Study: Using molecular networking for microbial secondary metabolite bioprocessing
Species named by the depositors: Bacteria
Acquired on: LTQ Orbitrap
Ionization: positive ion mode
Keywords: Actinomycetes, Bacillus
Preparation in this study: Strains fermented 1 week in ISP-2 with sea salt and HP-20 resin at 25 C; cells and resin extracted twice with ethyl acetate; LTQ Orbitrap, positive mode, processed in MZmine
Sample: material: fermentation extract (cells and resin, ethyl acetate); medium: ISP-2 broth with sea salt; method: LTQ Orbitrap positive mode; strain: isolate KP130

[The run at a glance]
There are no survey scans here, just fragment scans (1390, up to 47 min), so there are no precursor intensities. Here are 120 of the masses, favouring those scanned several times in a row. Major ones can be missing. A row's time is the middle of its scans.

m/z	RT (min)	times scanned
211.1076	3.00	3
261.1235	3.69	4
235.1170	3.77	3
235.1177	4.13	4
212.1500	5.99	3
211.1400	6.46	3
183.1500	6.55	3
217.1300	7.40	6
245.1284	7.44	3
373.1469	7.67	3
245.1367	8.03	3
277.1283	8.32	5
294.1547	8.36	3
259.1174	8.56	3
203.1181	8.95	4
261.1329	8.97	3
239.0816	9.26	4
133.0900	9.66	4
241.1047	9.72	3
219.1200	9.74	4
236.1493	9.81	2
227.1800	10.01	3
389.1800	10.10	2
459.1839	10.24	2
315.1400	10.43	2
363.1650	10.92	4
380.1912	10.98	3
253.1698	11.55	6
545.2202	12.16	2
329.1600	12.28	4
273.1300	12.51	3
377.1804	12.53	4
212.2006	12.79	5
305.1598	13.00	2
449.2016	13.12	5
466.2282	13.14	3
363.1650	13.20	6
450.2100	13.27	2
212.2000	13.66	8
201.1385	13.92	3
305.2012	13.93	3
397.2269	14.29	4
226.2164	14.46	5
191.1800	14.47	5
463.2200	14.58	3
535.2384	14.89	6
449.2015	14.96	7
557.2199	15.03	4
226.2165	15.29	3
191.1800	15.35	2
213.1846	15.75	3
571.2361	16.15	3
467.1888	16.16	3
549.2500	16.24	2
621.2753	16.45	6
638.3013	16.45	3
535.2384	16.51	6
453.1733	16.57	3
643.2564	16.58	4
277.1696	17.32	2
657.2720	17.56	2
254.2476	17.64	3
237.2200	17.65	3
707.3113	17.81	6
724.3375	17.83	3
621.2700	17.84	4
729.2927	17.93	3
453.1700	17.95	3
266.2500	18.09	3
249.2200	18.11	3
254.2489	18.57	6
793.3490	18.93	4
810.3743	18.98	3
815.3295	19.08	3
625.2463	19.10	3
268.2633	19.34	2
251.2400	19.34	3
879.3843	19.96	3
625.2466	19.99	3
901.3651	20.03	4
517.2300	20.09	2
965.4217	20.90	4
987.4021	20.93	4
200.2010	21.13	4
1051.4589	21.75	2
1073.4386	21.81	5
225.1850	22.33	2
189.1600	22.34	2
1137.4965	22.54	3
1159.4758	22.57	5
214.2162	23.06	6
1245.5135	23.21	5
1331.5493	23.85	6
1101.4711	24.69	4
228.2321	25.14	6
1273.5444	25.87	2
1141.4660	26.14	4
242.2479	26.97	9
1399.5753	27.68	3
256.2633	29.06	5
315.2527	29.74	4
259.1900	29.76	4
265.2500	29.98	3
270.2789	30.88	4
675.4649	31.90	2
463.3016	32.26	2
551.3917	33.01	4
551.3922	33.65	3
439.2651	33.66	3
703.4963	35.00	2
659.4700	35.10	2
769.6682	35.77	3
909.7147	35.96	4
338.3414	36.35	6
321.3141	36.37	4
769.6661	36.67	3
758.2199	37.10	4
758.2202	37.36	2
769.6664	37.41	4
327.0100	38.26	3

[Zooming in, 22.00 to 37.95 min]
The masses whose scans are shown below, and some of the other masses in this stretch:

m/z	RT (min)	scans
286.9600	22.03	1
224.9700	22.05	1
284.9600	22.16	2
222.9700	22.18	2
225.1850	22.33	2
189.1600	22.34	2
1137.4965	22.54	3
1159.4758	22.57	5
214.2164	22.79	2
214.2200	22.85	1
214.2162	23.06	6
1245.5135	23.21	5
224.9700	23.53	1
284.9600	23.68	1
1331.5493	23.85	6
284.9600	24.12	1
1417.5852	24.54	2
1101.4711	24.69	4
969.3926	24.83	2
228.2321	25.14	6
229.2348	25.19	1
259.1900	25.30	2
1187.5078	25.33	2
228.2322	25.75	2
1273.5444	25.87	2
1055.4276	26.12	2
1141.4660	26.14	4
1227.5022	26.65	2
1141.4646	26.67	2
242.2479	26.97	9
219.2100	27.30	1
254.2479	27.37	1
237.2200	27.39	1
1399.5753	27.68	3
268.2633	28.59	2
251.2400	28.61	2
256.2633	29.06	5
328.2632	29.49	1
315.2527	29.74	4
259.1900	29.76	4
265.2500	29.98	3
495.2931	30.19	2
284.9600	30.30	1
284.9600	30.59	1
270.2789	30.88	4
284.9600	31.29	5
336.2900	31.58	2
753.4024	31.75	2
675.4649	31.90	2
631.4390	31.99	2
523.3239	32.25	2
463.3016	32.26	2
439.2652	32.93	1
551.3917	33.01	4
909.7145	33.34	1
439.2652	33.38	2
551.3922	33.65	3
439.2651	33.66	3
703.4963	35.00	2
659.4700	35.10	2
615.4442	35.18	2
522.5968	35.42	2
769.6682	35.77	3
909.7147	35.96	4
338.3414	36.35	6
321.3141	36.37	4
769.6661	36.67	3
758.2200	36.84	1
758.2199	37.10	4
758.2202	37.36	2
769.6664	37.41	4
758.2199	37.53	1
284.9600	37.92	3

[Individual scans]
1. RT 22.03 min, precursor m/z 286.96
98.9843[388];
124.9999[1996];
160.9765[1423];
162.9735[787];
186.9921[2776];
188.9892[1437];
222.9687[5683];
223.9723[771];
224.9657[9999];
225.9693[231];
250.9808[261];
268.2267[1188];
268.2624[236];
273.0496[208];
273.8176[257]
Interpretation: Likely inorganic or metal-containing ion. (p = 0.80)

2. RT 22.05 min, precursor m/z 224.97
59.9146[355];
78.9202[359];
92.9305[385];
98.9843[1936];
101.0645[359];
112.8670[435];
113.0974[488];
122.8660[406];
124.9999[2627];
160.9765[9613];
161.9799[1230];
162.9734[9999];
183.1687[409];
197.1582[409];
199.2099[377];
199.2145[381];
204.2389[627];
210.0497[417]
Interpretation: Likely inorganic or metal-containing ion. (p = 0.80)

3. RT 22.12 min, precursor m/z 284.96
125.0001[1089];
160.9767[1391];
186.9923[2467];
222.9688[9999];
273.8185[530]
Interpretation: C6H12Cl3O4P, seen as [M+H]+. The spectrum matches Tris(2-chloroethyl) phosphate, O=P(OCCCl)(OCCCl)OCCCl (MSI level 2).

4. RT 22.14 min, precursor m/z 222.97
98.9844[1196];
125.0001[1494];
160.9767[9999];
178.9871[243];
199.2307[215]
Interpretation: Likely calcium adduct ion: CaC8H6NO2Cl+. (p = 0.63)

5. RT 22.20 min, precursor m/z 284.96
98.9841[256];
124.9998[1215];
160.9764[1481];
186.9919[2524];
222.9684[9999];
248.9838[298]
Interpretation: Tris(2-chloroethyl) phosphate, C6H12Cl3O4P, [M+H]+, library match (level 2). SMILES O=P(OCCCl)(OCCCl)OCCCl

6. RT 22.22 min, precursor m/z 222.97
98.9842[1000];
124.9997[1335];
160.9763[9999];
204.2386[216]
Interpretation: Likely calcium adduct ion: CaC8H6NO2Cl+. (p = 0.63)

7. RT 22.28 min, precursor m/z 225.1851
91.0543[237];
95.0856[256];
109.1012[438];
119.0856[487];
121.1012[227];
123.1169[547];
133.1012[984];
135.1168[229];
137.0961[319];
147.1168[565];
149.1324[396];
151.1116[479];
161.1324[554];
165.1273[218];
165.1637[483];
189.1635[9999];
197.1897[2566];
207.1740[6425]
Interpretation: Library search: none. Formula: undetermined. Small ions: 123.1169 C9H15+.

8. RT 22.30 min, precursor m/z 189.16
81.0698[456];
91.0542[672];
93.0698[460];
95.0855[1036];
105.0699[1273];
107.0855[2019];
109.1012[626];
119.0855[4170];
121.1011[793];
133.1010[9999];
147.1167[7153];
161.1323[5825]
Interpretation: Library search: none. Formula: undetermined. Small ions: 109.1012 C8H13+, 95.0855 C7H11+.

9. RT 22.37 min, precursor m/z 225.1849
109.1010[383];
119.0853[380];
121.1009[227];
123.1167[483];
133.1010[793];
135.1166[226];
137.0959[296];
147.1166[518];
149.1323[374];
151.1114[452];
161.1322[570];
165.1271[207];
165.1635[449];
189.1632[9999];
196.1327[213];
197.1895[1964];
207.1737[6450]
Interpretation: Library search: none. Formula: undetermined.

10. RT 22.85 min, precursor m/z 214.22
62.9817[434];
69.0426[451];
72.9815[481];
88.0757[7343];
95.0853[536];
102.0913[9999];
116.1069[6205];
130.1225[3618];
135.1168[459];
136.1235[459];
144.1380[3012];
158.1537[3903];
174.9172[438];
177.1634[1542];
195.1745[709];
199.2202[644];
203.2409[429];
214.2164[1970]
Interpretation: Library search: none. Formula: undetermined.

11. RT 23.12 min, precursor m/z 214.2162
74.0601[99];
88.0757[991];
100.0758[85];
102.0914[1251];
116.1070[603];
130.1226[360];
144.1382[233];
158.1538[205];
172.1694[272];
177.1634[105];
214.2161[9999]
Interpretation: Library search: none. Formula: undetermined. Small ions: 172.1694 C10H22NO+, 130.1226 C7H16NO+, 116.1070 C6H14NO+, 102.0914 C5H12NO+, 88.0757 C4H10NO+.

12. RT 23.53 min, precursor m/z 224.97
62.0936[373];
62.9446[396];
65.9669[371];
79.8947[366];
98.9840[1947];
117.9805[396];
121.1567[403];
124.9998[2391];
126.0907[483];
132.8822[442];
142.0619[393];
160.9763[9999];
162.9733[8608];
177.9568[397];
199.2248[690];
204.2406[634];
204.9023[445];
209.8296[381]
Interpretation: Likely inorganic or metal-containing ion. (p = 0.80)

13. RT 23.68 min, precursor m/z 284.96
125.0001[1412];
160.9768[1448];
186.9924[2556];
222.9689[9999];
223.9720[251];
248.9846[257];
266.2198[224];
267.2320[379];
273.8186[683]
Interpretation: Neutral formula C6H12Cl3O4P ([M+H]+); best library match Tris(2-chloroethyl) phosphate, SMILES O=P(OCCCl)(OCCCl)OCCCl.

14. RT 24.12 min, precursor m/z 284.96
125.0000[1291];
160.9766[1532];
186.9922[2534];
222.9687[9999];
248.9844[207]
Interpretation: Tris(2-chloroethyl) phosphate, C6H12Cl3O4P, [M+H]+, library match (level 2). SMILES ClCCOP(=O)(OCCCl)OCCCl

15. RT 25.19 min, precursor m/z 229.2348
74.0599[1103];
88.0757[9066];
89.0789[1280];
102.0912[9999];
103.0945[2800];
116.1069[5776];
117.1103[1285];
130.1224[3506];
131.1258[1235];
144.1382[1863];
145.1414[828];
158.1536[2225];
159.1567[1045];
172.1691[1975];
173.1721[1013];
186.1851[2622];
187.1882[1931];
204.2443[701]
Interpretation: C14H30NO+; most likely C14H29NO as [M+H]+. No structure assigned. What was isolated is the M+1 isotope of that ion. (p = 0.93)

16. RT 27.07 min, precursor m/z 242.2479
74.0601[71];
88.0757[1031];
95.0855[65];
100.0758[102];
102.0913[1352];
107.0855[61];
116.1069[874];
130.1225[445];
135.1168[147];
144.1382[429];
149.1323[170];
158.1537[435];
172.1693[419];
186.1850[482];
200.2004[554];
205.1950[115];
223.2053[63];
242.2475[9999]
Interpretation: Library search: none. Formula: undetermined. Small ions: 158.1537 C9H20NO+, 130.1225 C7H16NO+, 116.1069 C6H14NO+, 102.0913 C5H12NO+, 88.0757 C4H10NO+.

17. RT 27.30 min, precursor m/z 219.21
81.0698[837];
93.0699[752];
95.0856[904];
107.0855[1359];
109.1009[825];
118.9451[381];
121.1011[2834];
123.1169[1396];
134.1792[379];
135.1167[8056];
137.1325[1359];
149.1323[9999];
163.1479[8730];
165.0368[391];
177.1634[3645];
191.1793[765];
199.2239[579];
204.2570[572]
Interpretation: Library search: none. Formula: undetermined. Small ions: 163.1479 C12H19+, 149.1323 C11H17+, 135.1167 C10H15+, 123.1169 C9H15+, 121.1011 C9H13+.

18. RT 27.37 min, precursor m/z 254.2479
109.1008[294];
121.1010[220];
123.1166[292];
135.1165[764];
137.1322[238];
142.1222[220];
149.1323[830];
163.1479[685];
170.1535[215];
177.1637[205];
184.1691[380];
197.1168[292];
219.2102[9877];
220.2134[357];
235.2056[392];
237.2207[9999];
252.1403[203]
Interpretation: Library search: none. Formula: undetermined.

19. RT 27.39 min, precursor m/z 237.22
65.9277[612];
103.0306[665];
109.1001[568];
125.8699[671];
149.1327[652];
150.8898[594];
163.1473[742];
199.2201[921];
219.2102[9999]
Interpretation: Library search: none. Formula: undetermined. Small ions: 149.1327 C11H17+.

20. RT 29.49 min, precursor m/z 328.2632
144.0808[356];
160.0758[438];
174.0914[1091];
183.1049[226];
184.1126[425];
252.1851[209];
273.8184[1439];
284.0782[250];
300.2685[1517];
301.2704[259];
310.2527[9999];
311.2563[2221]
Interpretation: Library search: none. Formula: undetermined.

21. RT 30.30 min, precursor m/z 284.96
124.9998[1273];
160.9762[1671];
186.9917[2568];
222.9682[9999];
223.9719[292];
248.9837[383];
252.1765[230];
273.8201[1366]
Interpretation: [M+H]+ of Tris(2-chloroethyl) phosphate (C6H12Cl3O4P); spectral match. O=P(OCCCl)(OCCCl)OCCCl

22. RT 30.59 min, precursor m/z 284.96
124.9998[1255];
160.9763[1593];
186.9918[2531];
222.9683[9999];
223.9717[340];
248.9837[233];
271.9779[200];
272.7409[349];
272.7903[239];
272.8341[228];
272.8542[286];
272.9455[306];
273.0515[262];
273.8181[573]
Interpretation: [M+H]+ of Tris(2-chloroethyl) phosphate (C6H12Cl3O4P); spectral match. C(CCl)OP(=O)(OCCCl)OCCCl

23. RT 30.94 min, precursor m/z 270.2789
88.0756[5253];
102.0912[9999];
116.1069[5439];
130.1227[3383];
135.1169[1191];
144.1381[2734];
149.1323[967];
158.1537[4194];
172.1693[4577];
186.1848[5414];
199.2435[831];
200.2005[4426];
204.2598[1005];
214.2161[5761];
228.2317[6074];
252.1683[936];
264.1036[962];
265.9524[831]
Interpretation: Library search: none. Formula: undetermined. Small ions: 172.1693 C10H22NO+, 158.1537 C9H20NO+, 116.1069 C6H14NO+, 102.0912 C5H12NO+, 88.0756 C4H10NO+.

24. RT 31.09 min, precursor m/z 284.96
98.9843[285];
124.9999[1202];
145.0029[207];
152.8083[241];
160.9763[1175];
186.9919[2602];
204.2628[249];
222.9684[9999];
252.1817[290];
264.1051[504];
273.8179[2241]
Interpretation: Level 2: Tris(2-chloroethyl) phosphate | C6H12Cl3O4P | [M+H]+ | O=P(OCCCl)(OCCCl)OCCCl

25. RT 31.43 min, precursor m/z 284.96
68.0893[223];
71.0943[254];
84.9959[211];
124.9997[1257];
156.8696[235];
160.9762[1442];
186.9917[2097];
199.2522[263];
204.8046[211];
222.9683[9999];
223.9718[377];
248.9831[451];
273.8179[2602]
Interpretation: Tris(2-chloroethyl) phosphate, C6H12Cl3O4P, [M+H]+, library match (level 2). SMILES O=P(OCCCl)(OCCCl)OCCCl

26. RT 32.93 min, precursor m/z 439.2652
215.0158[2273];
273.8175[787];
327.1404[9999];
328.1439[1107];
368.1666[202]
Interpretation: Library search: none. Formula: undetermined.

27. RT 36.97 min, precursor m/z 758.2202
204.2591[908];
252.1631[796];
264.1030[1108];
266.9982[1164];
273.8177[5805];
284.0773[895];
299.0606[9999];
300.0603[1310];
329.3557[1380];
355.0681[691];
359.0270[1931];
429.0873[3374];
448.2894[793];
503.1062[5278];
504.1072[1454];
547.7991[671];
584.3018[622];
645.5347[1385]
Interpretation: Likely siloxane background ion. (p = 0.95)

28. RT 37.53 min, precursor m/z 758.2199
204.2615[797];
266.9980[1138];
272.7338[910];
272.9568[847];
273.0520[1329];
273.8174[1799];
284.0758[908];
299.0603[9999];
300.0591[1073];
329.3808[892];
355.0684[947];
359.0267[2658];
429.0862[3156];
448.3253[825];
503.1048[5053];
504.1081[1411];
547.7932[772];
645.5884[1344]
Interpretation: Likely siloxane background ion. A better scan would help confirm this. (p = 0.93)

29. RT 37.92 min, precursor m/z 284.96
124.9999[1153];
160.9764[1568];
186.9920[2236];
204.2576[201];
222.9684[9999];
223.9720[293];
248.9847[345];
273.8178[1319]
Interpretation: [M+H]+ of Tris(2-chloroethyl) phosphate (C6H12Cl3O4P); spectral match. O=P(OCCCl)(OCCCl)OCCCl

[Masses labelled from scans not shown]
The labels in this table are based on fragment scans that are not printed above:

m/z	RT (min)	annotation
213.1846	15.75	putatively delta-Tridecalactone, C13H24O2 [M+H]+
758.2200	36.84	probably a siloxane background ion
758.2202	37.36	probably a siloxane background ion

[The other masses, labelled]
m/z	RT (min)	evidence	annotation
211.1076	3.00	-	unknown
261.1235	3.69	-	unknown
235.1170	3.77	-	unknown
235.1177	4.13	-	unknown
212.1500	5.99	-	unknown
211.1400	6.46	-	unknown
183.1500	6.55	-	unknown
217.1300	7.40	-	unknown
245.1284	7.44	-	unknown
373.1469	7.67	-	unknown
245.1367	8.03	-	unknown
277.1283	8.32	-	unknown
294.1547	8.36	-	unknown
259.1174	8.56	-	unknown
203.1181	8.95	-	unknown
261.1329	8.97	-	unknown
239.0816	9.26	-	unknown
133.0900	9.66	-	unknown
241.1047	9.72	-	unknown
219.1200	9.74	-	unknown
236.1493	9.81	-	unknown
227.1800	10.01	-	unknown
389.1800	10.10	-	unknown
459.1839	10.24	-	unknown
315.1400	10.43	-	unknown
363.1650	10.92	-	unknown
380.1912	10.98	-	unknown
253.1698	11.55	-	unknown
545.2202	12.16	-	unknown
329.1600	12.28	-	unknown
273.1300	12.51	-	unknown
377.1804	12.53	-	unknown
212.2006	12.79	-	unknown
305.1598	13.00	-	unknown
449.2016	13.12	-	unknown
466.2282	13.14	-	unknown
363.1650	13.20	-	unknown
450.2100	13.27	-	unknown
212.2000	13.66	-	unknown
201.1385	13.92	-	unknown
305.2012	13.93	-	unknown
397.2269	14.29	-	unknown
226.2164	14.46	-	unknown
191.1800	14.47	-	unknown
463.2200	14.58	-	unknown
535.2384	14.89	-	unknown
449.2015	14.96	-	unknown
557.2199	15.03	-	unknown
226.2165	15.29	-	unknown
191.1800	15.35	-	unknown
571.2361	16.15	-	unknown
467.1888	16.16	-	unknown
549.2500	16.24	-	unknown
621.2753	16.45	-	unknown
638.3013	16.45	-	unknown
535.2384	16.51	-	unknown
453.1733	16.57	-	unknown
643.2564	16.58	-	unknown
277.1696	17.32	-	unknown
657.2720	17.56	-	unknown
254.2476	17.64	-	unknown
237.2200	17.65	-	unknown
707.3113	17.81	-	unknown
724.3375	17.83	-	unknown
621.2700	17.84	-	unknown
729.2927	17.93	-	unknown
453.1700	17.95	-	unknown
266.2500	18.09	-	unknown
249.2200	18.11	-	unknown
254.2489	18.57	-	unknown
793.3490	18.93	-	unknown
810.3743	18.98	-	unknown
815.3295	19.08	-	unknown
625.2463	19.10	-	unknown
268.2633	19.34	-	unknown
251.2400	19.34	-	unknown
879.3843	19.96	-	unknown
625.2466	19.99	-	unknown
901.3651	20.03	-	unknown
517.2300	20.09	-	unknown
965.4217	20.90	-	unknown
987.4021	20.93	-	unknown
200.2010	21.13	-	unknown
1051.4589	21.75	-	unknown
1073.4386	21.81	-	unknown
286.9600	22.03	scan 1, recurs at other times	probably an inorganic or metal-containing ion (perhaps background, or a peak's tail)
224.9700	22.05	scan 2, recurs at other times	probably an inorganic or metal-containing ion (perhaps background, or a peak's tail)
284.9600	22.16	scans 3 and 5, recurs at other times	putatively Tris(2-chloroethyl) phosphate, C6H12Cl3O4P [M+H]+, usually a lab contaminant (perhaps background, or a peak's tail)
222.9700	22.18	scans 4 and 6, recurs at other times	probably a calcium adduct ion (perhaps background, or a peak's tail)
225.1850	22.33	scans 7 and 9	unknown
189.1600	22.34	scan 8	unknown
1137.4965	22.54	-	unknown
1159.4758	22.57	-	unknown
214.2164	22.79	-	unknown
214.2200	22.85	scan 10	unknown
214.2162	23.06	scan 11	unknown
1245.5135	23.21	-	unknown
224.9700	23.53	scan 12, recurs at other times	probably an inorganic or metal-containing ion (perhaps background, or a peak's tail)
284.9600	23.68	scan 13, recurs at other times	putatively Tris(2-chloroethyl) phosphate, C6H12Cl3O4P [M+H]+, usually a lab contaminant (perhaps background, or a peak's tail)
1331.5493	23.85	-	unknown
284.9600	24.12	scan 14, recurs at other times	putatively Tris(2-chloroethyl) phosphate, C6H12Cl3O4P [M+H]+, usually a lab contaminant (perhaps background, or a peak's tail)
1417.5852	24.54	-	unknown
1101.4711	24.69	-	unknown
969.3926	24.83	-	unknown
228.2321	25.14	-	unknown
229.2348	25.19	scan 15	perhaps an isotope peak of C14H30NO+
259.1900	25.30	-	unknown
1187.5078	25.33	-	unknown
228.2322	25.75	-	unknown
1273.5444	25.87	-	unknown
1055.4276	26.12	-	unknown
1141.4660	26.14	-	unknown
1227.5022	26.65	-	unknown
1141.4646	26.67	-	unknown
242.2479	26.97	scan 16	unknown
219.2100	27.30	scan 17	unknown
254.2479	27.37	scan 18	unknown
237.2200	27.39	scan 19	unknown
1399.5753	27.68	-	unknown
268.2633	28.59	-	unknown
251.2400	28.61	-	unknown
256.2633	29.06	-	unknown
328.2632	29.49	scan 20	unknown
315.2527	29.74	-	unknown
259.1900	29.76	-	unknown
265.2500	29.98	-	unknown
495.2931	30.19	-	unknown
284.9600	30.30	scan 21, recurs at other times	putatively Tris(2-chloroethyl) phosphate, C6H12Cl3O4P [M+H]+, usually a lab contaminant (perhaps background, or a peak's tail)
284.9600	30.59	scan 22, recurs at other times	putatively Tris(2-chloroethyl) phosphate, C6H12Cl3O4P [M+H]+, usually a lab contaminant (perhaps background, or a peak's tail)
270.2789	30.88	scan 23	unknown
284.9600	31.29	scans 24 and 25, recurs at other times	putatively Tris(2-chloroethyl) phosphate, C6H12Cl3O4P [M+H]+, usually a lab contaminant (perhaps background, or a peak's tail)
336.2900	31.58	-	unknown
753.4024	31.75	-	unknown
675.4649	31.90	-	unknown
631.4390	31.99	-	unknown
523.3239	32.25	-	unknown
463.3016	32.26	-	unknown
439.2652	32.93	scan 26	unknown
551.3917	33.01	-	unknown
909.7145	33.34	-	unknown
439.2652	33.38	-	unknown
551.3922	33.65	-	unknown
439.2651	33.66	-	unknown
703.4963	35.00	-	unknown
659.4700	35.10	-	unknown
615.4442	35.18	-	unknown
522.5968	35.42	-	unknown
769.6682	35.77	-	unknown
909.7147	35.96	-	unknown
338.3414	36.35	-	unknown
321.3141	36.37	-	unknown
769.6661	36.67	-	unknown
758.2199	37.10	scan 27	probably a siloxane background ion
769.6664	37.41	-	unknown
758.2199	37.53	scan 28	probably a siloxane background ion
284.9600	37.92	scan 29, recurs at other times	putatively Tris(2-chloroethyl) phosphate, C6H12Cl3O4P [M+H]+, usually a lab contaminant (perhaps background, or a peak's tail)
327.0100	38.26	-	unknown